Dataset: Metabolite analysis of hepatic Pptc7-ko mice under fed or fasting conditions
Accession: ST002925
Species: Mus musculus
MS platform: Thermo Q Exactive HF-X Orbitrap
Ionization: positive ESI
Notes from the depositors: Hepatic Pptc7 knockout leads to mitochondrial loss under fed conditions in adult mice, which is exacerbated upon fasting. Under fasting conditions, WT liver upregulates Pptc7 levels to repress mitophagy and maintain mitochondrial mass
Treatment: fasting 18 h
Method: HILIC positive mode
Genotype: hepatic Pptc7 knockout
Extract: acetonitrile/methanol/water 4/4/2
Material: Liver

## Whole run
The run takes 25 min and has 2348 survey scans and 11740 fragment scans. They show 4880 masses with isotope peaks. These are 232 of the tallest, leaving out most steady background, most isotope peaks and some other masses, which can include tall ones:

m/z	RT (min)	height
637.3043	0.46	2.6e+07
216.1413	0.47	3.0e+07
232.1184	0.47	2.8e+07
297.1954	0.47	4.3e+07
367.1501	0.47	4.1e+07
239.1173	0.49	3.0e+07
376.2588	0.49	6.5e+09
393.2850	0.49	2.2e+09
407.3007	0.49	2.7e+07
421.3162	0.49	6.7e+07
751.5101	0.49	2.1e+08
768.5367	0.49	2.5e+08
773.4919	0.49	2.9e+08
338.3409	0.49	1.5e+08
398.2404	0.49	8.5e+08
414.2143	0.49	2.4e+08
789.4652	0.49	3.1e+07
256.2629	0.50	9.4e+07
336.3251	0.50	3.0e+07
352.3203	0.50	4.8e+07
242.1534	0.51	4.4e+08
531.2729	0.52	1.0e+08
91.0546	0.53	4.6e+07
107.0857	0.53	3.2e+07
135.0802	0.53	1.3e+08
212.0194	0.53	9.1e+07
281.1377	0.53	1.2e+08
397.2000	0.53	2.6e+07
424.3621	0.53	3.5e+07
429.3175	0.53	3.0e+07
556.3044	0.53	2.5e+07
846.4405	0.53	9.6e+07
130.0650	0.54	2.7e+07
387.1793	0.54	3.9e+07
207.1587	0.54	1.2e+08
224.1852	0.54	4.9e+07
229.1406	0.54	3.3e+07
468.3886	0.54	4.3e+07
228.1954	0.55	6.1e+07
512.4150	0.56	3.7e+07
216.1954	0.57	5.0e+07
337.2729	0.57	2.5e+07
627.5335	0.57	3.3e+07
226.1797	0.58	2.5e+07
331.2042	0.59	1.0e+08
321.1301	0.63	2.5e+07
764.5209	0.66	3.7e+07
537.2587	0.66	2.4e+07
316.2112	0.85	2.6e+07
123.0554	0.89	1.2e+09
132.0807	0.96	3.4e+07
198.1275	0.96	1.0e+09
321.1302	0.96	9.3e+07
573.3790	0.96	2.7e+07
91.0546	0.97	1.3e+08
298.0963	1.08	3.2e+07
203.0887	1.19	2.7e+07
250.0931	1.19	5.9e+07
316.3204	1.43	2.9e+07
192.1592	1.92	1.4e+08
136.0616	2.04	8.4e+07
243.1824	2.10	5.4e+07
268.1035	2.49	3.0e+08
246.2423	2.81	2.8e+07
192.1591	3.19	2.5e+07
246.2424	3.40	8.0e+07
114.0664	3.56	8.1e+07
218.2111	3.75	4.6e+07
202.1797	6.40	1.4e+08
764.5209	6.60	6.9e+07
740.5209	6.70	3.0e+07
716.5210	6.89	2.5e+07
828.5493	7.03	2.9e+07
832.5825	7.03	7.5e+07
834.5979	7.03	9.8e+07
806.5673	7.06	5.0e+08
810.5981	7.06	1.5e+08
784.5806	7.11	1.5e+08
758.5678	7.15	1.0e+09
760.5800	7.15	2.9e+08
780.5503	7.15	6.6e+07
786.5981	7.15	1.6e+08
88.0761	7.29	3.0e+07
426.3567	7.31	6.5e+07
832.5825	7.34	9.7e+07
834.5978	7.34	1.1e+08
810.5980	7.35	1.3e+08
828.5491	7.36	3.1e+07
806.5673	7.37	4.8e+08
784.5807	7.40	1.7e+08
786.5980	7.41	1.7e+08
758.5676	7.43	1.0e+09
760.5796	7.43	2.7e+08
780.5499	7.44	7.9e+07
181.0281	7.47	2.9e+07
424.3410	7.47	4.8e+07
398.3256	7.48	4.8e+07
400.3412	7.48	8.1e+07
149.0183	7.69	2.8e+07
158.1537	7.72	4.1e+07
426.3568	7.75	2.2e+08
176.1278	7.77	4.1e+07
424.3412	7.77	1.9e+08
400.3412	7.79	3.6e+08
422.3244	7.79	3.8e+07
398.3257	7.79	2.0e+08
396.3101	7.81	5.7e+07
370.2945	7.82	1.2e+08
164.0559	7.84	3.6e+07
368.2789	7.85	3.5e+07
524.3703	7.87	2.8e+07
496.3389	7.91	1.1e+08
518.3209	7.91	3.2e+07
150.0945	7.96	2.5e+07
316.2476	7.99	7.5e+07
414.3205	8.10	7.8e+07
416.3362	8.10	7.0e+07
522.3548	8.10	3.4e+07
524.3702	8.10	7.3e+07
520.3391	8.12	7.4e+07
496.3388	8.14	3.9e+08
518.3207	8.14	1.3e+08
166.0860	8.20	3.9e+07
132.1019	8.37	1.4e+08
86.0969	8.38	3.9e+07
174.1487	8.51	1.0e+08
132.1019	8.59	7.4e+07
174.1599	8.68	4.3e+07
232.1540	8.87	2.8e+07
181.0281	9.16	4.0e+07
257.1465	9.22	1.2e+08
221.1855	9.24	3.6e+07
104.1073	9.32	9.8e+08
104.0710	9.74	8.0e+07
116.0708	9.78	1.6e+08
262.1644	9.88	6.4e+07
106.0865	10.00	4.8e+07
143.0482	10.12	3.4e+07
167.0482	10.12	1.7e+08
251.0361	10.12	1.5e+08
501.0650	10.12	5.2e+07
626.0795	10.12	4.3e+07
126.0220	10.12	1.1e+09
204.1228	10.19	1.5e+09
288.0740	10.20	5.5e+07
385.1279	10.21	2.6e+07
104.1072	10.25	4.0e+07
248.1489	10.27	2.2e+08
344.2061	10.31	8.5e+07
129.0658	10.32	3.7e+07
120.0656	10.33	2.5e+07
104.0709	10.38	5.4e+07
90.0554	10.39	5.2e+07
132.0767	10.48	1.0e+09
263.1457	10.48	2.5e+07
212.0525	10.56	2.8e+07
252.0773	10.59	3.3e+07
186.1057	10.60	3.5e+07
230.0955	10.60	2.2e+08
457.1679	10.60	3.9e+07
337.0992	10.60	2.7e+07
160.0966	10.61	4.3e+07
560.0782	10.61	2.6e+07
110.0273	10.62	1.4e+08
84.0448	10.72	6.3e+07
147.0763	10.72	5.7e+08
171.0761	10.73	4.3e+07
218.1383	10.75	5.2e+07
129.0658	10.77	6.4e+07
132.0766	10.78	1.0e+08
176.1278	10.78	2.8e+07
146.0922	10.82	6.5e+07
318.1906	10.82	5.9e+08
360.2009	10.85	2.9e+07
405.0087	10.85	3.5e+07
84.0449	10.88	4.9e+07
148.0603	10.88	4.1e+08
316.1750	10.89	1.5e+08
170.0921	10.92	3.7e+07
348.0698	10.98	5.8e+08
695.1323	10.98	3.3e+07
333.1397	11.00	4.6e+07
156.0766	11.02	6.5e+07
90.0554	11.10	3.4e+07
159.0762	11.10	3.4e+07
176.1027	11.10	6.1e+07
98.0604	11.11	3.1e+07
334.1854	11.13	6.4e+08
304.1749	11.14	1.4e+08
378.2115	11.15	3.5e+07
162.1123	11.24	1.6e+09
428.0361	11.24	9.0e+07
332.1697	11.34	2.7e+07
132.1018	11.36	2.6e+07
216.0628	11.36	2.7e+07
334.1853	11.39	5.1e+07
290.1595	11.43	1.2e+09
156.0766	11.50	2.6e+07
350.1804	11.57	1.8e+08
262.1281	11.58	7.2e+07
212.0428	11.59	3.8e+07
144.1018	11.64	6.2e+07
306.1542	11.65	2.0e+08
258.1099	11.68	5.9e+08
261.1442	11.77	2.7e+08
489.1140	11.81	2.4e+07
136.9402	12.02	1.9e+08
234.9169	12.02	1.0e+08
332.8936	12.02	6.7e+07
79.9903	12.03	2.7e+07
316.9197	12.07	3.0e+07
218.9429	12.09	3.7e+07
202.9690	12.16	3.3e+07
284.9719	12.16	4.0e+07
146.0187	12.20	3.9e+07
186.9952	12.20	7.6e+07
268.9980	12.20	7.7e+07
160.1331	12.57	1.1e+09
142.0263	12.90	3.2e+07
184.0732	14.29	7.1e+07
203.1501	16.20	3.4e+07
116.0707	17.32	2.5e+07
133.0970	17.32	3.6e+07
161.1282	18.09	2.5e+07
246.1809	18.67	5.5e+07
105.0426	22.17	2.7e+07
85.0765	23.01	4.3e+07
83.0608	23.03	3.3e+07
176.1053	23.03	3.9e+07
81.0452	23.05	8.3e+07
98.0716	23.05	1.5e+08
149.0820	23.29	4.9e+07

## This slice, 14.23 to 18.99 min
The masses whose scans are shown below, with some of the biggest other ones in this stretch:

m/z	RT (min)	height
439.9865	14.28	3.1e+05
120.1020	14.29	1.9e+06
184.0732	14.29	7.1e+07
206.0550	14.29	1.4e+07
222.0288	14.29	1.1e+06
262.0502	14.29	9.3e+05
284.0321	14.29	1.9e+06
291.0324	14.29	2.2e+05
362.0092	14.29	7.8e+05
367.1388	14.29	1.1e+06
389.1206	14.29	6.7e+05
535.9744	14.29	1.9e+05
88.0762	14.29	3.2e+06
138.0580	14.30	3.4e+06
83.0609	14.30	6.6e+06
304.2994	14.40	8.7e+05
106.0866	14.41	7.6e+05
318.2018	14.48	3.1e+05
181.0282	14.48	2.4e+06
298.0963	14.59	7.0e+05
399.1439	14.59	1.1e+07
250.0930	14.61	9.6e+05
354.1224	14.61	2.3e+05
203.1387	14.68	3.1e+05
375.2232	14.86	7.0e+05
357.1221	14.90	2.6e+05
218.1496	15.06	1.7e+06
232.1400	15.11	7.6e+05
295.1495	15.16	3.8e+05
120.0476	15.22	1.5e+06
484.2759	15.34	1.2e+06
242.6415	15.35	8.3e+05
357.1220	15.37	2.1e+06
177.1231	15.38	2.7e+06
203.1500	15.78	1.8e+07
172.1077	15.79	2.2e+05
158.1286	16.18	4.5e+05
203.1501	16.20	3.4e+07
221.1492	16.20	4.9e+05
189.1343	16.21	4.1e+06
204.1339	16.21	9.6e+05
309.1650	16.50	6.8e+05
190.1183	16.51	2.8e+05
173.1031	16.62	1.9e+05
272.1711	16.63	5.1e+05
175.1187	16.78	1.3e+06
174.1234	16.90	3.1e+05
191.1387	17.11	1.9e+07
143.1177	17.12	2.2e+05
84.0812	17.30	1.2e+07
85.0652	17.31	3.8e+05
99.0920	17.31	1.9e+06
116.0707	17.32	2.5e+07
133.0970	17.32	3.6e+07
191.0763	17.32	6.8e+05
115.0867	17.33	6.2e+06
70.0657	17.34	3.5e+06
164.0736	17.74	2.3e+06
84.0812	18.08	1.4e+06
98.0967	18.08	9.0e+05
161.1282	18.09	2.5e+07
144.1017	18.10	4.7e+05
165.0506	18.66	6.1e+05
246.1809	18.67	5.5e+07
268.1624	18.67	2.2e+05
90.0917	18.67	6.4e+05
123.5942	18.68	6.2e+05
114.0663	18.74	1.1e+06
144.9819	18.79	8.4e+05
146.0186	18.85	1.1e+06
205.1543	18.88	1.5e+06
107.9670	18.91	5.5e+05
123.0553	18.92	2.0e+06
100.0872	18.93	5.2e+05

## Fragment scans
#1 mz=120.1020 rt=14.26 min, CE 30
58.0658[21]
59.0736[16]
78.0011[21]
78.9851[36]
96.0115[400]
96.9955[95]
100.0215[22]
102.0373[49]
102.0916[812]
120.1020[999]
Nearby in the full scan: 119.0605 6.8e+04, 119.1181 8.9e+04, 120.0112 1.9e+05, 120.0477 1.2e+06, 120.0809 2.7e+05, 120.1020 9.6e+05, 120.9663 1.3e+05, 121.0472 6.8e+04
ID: Ion formula probably C5H14NO2+. (p = 0.52) The spectrum may be mixed.
Peak formulas, by exact mass:
- 120.1020: precursor
- 102.0916: C5H12NO+ loss of H2O

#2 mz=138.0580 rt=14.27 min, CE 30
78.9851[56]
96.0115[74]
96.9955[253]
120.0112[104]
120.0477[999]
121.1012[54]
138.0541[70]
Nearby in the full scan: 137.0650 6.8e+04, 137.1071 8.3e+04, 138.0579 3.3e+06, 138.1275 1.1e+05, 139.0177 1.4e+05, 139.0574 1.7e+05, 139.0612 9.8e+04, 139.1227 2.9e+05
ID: Mass differences fit H2O to 120.0477. Candidate ion formulas, none certain: C4H12NO2S+, score 0.77. If right, neutral C4H11NO2S, [M+H]+. Assuming C4H12NO2S+: fragment formulas: 120.0477 C4H10NOS+, 96.0115 CH6NO2S+, 78.9851 CH3O2S+. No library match.

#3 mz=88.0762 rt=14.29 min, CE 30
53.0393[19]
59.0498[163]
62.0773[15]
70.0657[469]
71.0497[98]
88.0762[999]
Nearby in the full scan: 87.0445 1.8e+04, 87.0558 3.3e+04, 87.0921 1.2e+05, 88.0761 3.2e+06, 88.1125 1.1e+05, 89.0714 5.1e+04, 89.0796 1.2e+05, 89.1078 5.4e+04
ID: Likely formula C4H9NO ([M+H]+, ion C4H10NO+). (p = 0.87).
Chance of each structure for C4H9NO [M+H]+:
- 3-aminobut-3-en-2-ol, C=C(N)C(C)O (0.12)
- 1-aminobut-3-en-1-ol, C=CCC(N)O (0.04)
- 2-methylazetidin-2-ol, CC1(O)CCN1 (0.04)
- not listed (0.80)
Peak formulas, by exact mass:
- 88.0762: precursor
- 71.0497: C4H7O+ loss of NH3
- 70.0657: C4H8N+ loss of H2O
- 59.0498: C3H7O+ loss of CH3N
- 53.0393: C4H5+ loss of H2O + NH3

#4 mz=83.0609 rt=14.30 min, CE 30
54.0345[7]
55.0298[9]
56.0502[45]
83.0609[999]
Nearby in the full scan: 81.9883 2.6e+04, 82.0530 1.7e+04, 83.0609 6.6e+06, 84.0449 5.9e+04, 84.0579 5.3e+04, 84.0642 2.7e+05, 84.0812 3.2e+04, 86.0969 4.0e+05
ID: Ion formula probably C4H7N2+. (p = 0.83).
Chance of each structure for C4H6N2 [M+H]+:
- Fomepizole, Cc1cn[nH]c1 (0.32)
- 4-methylimidazole, Cc1cnc[nH]1 (0.12)
- 1-Methylimidazole, Cn1ccnc1 (0.04)
- 2-Methylimidazole, Cc1ncc[nH]1 (0.04)
- not listed (0.48)
Peak formulas, by exact mass:
- 83.0609: precursor
- 56.0502: C3H6N+ loss of HCN
- 55.0298: C2H3N2+ loss of C2H4
- 54.0345: C3H4N+ loss of CH3N

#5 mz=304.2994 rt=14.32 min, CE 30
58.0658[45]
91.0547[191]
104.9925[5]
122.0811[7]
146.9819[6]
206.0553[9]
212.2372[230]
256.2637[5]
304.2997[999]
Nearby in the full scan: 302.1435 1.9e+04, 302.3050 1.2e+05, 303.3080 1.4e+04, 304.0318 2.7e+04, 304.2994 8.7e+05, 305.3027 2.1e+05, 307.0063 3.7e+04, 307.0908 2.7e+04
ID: [M]+ of C21H38N; a weak lead is Benzododecinium, CCCCCCCCCCCC[N+](C)(C)Cc1ccccc1 or something close to it. (p = 0.52).
Peak formulas, by exact mass:
- 304.2997: precursor
- 212.2372: C14H30N+ loss of C7H8
- 91.0547: C7H7+
- 58.0658: C3H8N+

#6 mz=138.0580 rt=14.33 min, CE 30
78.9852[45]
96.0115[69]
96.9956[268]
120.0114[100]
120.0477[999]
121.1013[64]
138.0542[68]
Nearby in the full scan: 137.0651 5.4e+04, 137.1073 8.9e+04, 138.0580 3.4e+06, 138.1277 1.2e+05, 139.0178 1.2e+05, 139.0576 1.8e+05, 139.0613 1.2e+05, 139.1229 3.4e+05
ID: Mass differences fit H2O to 120.0477. Candidate ion formulas, none certain: C4H12NO2S+, score 0.78. If right, neutral C4H11NO2S, [M+H]+. Assuming C4H12NO2S+: fragment formulas: 120.0477 C4H10NOS+, 96.0115 CH6NO2S+, 78.9852 CH3O2S+. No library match.

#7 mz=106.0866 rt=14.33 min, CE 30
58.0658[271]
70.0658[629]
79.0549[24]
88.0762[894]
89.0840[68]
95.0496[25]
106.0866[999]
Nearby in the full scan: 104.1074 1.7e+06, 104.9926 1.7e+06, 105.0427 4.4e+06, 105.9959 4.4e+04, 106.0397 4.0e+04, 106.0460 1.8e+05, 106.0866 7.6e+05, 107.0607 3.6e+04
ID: Tentatively Diethanolamine, OCCNCCO (C4H11NO2, [M+H]+). (p = 0.62).
Chance of each structure for C4H11NO2 [M+H]+:
- Diethanolamine, OCCNCCO (0.62)
- not listed (0.38)
Peak formulas, by exact mass:
- 106.0866: precursor
- 88.0762: C4H10NO+ loss of H2O
- 70.0658: C4H8N+ loss of 2 H2O
- 58.0658: C3H8N+ loss of CH4O2

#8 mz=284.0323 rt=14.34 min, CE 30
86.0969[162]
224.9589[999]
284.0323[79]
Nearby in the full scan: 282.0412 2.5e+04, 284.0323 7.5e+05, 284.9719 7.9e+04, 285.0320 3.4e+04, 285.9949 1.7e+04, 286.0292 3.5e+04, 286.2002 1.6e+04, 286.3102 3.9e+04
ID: Mass differences fit C3H9N to 224.9589. Candidate ion formulas, none certain: C6H16NNaO6PS+, score 0.12. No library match.

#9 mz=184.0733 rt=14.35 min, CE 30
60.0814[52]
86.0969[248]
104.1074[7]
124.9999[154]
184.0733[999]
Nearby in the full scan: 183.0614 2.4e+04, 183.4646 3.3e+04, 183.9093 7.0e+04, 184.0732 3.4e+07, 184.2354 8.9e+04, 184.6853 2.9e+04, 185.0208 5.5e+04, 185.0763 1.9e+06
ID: Tentatively Phosphocholine, C[N+](C)(C)CCOP(=O)([O-])O (C5H15NO4P, [M]+). (p = 0.68).
Chance of each structure for C5H14NO4P [M]+:
- Phosphocholine, C[N+](C)(C)CCOP(=O)([O-])O (0.68)
- not listed (0.32)
Peak formulas, by exact mass:
- 184.0733: precursor
- 124.9999: C2H6O4P+ loss of C3H9N
- 86.0969: C5H12N+ loss of H3PO4
- 60.0814: C3H10N+ loss of C2H5O4P

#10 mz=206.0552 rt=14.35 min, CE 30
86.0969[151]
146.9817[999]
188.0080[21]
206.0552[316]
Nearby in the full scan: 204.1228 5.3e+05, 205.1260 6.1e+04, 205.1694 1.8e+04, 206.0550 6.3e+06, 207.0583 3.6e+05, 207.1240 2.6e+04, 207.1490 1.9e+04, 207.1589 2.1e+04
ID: Likely Phosphocholine, C[N+](C)(C)CCOP(=O)([O-])O (C5H14NO4P, [M+Na]+). (p = 0.74).
Chance of each structure for C5H14NO4P [M+Na]+:
- Phosphocholine, C[N+](C)(C)CCOP(=O)([O-])O (0.74)
- not listed (0.26)
Peak formulas, by exact mass:
- 206.0552: precursor
- 146.9817: C2H5NaO4P+ loss of C3H9N
- 86.0969: C5H12N+ loss of H2NaO4P

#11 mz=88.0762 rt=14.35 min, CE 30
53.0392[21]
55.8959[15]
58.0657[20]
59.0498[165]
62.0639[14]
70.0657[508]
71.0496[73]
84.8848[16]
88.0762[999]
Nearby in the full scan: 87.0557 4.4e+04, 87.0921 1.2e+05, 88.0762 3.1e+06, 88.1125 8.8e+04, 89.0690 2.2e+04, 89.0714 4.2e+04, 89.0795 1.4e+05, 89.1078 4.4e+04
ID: Likely formula C4H9NO ([M+H]+, ion C4H10NO+). (p = 0.87).
Chance of each structure for C4H9NO [M+H]+:
- 3-aminobut-3-en-2-ol, C=C(N)C(C)O (0.12)
- 1-aminobut-3-en-1-ol, C=CCC(N)O (0.04)
- 2-methylazetidin-2-ol, CC1(O)CCN1 (0.04)
- not listed (0.80)
Peak formulas, by exact mass:
- 88.0762: precursor
- 71.0496: C4H7O+ loss of NH3
- 70.0657: C4H8N+ loss of H2O
- 59.0498: C3H7O+ loss of CH3N
- 53.0392: C4H5+ loss of H2O + NH3

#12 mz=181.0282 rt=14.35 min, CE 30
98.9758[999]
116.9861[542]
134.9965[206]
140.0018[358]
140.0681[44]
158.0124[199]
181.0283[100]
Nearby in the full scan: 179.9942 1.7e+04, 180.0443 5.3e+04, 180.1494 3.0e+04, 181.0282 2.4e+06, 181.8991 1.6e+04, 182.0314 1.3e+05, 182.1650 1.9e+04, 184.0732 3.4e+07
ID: Likely calcium adduct ion: CaC6H9N2O2+. (p = 0.89)

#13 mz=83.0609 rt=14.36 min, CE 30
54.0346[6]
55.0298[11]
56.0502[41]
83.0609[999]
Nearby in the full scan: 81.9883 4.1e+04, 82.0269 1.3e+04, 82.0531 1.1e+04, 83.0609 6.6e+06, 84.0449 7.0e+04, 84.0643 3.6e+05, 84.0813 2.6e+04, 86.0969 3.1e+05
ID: Ion formula probably C4H7N2+. (p = 0.83). Likely class: Azoles.
Chance of each structure for C4H6N2 [M+H]+:
- Fomepizole, Cc1cn[nH]c1 (0.32)
- 4-methylimidazole, Cc1cnc[nH]1 (0.12)
- 1-Methylimidazole, Cn1ccnc1 (0.04)
- 2-Methylimidazole, Cc1ncc[nH]1 (0.04)
- not listed (0.48)
Peak formulas, by exact mass:
- 83.0609: precursor
- 56.0502: C3H6N+ loss of HCN
- 55.0298: C2H3N2+ loss of C2H4
- 54.0346: C3H4N+ loss of CH3N

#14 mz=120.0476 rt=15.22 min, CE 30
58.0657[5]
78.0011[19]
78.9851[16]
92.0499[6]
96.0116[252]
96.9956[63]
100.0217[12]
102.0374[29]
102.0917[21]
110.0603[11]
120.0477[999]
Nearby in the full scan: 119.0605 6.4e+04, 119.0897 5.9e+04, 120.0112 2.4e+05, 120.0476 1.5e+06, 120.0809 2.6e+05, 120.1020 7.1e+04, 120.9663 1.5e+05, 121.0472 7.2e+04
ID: Mass differences fit H2O to 102.0374. Formula: undetermined. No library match.

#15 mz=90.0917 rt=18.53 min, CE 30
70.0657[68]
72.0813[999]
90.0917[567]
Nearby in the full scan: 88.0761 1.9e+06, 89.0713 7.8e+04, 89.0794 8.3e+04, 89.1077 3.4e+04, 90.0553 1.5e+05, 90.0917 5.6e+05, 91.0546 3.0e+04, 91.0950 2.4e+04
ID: Likely formula C4H11NO ([M+H]+, ion C4H12NO+). (p = 0.82).
Chance of each structure for C4H11NO [M+H]+:
- Dimethylethanolamine, CN(C)CCO (0.48)
- 2-(ethylamino)ethanol, CCNCCO (0.04)
- not listed (0.48)
Peak formulas, by exact mass:
- 90.0917: precursor
- 72.0813: C4H10N+ loss of H2O

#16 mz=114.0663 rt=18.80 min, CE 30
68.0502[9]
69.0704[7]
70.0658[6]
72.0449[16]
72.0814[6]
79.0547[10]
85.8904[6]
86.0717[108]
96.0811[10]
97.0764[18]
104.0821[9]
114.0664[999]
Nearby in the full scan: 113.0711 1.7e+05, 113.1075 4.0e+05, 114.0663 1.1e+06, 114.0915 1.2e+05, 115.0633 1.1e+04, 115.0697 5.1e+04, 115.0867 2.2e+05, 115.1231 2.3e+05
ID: [M+H]+ of C4H7N3O; a weak lead is Creatinine, CN1CC(=O)NC1=N or something close to it. (p = 0.54).
Chance of each structure:
- Creatinine, CN1CC(=O)NC1=N as [M+H]+ (0.38)
- Creatine, CN(CC(=O)O)C(=N)N as [M+H-H2O]+ (0.07)
- not listed (0.55)
Peak formulas, by exact mass:
- 114.0664: precursor
- 86.0717: C3H8N3+ loss of CO
- 72.0449: C3H6NO+ loss of CH2N2

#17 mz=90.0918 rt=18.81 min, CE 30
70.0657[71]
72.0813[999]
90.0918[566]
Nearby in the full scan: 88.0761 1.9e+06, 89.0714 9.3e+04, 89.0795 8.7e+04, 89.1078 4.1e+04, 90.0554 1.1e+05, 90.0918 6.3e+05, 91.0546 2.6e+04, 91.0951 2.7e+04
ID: Mass differences fit H2O to 72.0813. Fragments with one fitting formula: 72.0813 C4H10N+. Formula: undetermined. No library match.

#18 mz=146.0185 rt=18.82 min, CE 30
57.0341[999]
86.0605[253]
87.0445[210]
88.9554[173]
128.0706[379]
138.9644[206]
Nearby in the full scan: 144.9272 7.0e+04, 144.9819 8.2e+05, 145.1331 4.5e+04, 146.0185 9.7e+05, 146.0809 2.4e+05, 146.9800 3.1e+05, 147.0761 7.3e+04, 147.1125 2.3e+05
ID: Formula: undetermined. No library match.

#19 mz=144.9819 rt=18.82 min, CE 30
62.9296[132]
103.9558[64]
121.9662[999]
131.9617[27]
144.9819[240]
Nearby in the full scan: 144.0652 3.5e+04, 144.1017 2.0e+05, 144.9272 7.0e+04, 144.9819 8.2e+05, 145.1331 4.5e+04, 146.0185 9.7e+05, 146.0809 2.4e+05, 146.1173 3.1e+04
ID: Likely inorganic or metal-containing ion. (p = 0.80)

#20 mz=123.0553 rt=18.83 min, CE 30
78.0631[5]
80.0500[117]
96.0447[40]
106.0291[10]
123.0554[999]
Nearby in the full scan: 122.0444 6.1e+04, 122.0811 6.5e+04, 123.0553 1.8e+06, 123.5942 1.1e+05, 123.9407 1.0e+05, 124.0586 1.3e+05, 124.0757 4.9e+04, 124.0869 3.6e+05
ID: Likely Nicotinamide, NC(=O)c1cccnc1 (C6H6N2O, [M+H]+). (p = 0.73).
Chance of each structure for C6H6N2O [M+H]+:
- Nicotinamide, NC(=O)c1cccnc1 (0.73)
- not listed (0.27)
Peak formulas, by exact mass:
- 123.0554: precursor
- 106.0291: C6H4NO+ loss of NH3
- 96.0447: C5H6NO+ loss of HCN
- 80.0500: C5H6N+ loss of HNCO

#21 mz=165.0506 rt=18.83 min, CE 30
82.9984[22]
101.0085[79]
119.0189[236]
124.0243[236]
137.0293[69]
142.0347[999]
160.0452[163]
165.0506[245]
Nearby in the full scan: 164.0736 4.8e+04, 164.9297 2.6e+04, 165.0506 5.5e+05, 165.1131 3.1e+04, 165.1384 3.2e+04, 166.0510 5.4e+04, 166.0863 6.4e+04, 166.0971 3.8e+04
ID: Likely magnesium adduct ion: MgC6H9N2O2+. (p = 0.94)

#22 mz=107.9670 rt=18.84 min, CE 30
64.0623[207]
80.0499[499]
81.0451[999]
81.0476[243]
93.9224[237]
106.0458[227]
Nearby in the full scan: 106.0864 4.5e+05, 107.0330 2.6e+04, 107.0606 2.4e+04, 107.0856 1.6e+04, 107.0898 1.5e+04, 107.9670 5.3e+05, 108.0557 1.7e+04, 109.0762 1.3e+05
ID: Formula: undetermined. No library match.

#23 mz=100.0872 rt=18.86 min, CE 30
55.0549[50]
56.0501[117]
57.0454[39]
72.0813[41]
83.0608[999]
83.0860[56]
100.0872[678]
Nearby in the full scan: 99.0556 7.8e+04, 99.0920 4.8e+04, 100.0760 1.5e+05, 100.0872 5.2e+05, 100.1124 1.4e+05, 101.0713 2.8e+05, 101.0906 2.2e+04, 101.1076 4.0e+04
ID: Likely formula C4H9N3 ([M+H]+, ion C4H10N3+). (p = 0.80).
Peak formulas, by exact mass:
- 100.0872: precursor
- 83.0608: C4H7N2+ loss of NH3
- 56.0501: C3H6N+ loss of CH4N2

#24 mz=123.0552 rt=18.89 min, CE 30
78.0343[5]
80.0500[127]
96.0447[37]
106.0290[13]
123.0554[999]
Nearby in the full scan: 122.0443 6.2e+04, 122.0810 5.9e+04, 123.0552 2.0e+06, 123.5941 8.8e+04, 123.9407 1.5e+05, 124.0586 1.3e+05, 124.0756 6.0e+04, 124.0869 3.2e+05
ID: Tentatively Nicotinamide, NC(=O)c1cccnc1 (C6H6N2O, [M+H]+). (p = 0.65).
Chance of each structure for C6H6N2O [M+H]+:
- Nicotinamide, NC(=O)c1cccnc1 (0.65)
- not listed (0.35)
Peak formulas, by exact mass:
- 123.0554: precursor
- 106.0290: C6H4NO+ loss of NH3
- 96.0447: C5H6NO+ loss of HCN
- 80.0500: C5H6N+ loss of HNCO
- 78.0343: C5H4N+ loss of CH3NO

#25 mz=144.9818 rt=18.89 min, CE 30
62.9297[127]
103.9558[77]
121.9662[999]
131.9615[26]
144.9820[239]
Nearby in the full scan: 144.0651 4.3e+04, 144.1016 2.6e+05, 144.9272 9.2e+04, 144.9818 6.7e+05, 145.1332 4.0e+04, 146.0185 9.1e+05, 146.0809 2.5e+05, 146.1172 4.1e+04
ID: Likely inorganic or metal-containing ion. (p = 0.80)

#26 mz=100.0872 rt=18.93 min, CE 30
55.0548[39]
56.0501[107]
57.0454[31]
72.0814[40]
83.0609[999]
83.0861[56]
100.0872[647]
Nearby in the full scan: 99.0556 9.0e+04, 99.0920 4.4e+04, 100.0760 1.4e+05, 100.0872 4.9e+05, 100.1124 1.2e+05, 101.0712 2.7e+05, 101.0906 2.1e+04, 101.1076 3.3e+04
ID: Likely formula C4H9N3 ([M+H]+, ion C4H10N3+). (p = 0.80).
Peak formulas, by exact mass:
- 100.0872: precursor
- 83.0609: C4H7N2+ loss of NH3
- 56.0501: C3H6N+ loss of CH4N2

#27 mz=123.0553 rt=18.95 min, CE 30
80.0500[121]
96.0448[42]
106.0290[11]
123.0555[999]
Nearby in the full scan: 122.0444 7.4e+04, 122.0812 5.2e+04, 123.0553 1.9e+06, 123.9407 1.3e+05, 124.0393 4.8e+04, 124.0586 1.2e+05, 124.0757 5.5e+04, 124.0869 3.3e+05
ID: Likely Nicotinamide, NC(=O)c1cccnc1 (C6H6N2O, [M+H]+). (p = 0.73).
Chance of each structure for C6H6N2O [M+H]+:
- Nicotinamide, NC(=O)c1cccnc1 (0.73)
- not listed (0.27)
Peak formulas, by exact mass:
- 123.0555: precursor
- 106.0290: C6H4NO+ loss of NH3
- 96.0448: C5H6NO+ loss of HCN
- 80.0500: C5H6N+ loss of HNCO

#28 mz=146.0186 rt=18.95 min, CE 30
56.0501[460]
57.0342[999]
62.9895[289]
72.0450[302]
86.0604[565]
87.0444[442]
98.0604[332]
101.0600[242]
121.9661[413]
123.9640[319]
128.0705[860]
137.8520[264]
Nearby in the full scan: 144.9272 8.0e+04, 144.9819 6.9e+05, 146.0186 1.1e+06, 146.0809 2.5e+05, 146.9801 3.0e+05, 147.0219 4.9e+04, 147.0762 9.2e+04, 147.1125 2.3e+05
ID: Formula: undetermined. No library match.

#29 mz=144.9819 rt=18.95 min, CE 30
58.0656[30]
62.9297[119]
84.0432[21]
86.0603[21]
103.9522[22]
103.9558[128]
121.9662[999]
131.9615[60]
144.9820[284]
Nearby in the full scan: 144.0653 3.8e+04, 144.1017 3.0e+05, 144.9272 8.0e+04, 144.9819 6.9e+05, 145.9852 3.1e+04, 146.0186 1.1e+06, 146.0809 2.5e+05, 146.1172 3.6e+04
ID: Likely inorganic or metal-containing ion. This scan alone may not settle the call. (p = 0.78)

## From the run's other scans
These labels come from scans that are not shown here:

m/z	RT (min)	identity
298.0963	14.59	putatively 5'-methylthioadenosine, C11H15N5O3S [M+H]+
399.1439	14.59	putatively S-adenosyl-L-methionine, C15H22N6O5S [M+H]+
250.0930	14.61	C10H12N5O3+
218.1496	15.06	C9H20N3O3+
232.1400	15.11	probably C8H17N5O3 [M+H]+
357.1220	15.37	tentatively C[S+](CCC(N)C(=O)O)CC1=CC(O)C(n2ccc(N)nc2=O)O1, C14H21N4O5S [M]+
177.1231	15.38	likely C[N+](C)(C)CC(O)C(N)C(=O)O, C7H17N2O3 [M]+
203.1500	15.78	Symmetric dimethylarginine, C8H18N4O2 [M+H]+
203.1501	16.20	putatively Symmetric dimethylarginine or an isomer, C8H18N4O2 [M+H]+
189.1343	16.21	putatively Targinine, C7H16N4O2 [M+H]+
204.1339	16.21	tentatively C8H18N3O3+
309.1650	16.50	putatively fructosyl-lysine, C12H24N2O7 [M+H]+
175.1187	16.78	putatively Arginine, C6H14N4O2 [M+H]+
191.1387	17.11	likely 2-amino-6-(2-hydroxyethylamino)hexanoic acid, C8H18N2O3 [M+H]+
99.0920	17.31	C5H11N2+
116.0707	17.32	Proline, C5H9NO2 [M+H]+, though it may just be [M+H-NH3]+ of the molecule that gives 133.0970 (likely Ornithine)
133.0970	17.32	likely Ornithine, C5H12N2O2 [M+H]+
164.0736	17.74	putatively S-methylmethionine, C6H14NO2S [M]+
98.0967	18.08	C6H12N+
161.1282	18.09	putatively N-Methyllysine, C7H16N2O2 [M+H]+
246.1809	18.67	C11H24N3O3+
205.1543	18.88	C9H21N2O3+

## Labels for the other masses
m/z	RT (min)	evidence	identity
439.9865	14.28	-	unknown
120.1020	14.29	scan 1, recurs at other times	tentatively C5H14NO2+ (the spectrum may be mixed) (perhaps background, or a peak's tail)
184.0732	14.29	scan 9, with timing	tentatively Phosphocholine, C5H15NO4P [M]+, though it may just be [M+H]+ of the molecule that gives 206.0550 (likely Phosphocholine)
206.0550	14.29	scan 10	likely Phosphocholine, C5H14NO4P [M+Na]+
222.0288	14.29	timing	probably [M+K]+ of the molecule that gives 206.0550 (likely Phosphocholine)
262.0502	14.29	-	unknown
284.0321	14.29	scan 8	unknown
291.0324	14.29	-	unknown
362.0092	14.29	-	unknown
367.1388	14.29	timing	probably [2M+H]+ of the molecule that gives 206.0550 (likely Phosphocholine)
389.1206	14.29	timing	probably [2M+Na]+ of the molecule that gives 206.0550 (likely Phosphocholine)
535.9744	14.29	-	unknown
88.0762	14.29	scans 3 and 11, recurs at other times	probably C4H9NO [M+H]+ (perhaps background, or a peak's tail)
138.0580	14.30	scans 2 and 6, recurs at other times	unknown (perhaps background, or a peak's tail)
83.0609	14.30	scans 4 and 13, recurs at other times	tentatively C4H7N2+ (perhaps background, or a peak's tail)
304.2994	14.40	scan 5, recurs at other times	tentatively Benzododecinium or an isomer, C21H38N [M]+, usually a lab contaminant (perhaps background, or a peak's tail)
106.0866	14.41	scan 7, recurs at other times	tentatively Diethanolamine, C4H11NO2 [M+H]+, usually a lab contaminant (perhaps background, or a peak's tail)
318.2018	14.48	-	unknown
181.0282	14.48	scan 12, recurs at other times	probably a calcium adduct ion (perhaps background, or a peak's tail)
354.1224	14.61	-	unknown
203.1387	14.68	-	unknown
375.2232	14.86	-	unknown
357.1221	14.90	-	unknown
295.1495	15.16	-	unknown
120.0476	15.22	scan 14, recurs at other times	unknown (perhaps background, or a peak's tail)
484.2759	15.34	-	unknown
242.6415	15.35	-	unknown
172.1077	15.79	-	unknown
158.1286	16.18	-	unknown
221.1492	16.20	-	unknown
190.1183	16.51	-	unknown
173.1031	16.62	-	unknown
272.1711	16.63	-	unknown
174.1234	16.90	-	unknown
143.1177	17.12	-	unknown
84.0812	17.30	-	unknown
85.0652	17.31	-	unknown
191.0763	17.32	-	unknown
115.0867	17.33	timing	probably [M+H-H2O]+ of the molecule that gives 133.0970 (likely Ornithine)
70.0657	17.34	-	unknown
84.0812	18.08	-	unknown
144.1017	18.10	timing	probably [M+H-NH3]+ of the molecule that gives 161.1282 (putatively N-Methyllysine)
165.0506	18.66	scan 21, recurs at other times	probably a magnesium adduct ion (perhaps background, or a peak's tail)
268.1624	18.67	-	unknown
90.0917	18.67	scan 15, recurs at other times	probably C4H11NO [M+H]+ (perhaps background, or a peak's tail)
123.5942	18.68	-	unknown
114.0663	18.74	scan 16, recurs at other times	tentatively Creatinine or an isomer, C4H7N3O [M+H]+ (perhaps background, or a peak's tail)
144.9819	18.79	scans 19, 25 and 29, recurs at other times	probably an inorganic or metal-containing ion (perhaps background, or a peak's tail)
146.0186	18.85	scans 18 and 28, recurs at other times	unknown (perhaps background, or a peak's tail)
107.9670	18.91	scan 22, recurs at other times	unknown (perhaps background, or a peak's tail)
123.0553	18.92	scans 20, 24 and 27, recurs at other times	likely Nicotinamide, C6H6N2O [M+H]+ (perhaps background, or a peak's tail)
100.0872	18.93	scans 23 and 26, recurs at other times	probably C4H9N3 [M+H]+ (perhaps background, or a peak's tail)

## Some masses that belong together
- At 14.29 min, 4 masses probably come from one molecule, likely Phosphocholine (C5H14NO4P): 206.0550 [M+Na]+, 222.0288 [M+K]+, 367.1388 [2M+H]+ and 389.1206 [2M+Na]+.
- At 17.32 min, 2 masses probably come from one molecule, likely Ornithine (C5H12N2O2): 133.0970 [M+H]+ and 115.0867 [M+H-H2O]+.
- At 18.09 min, 2 masses probably come from one molecule, putatively N-Methyllysine (C7H16N2O2): 161.1282 [M+H]+ and 144.1017 [M+H-NH3]+.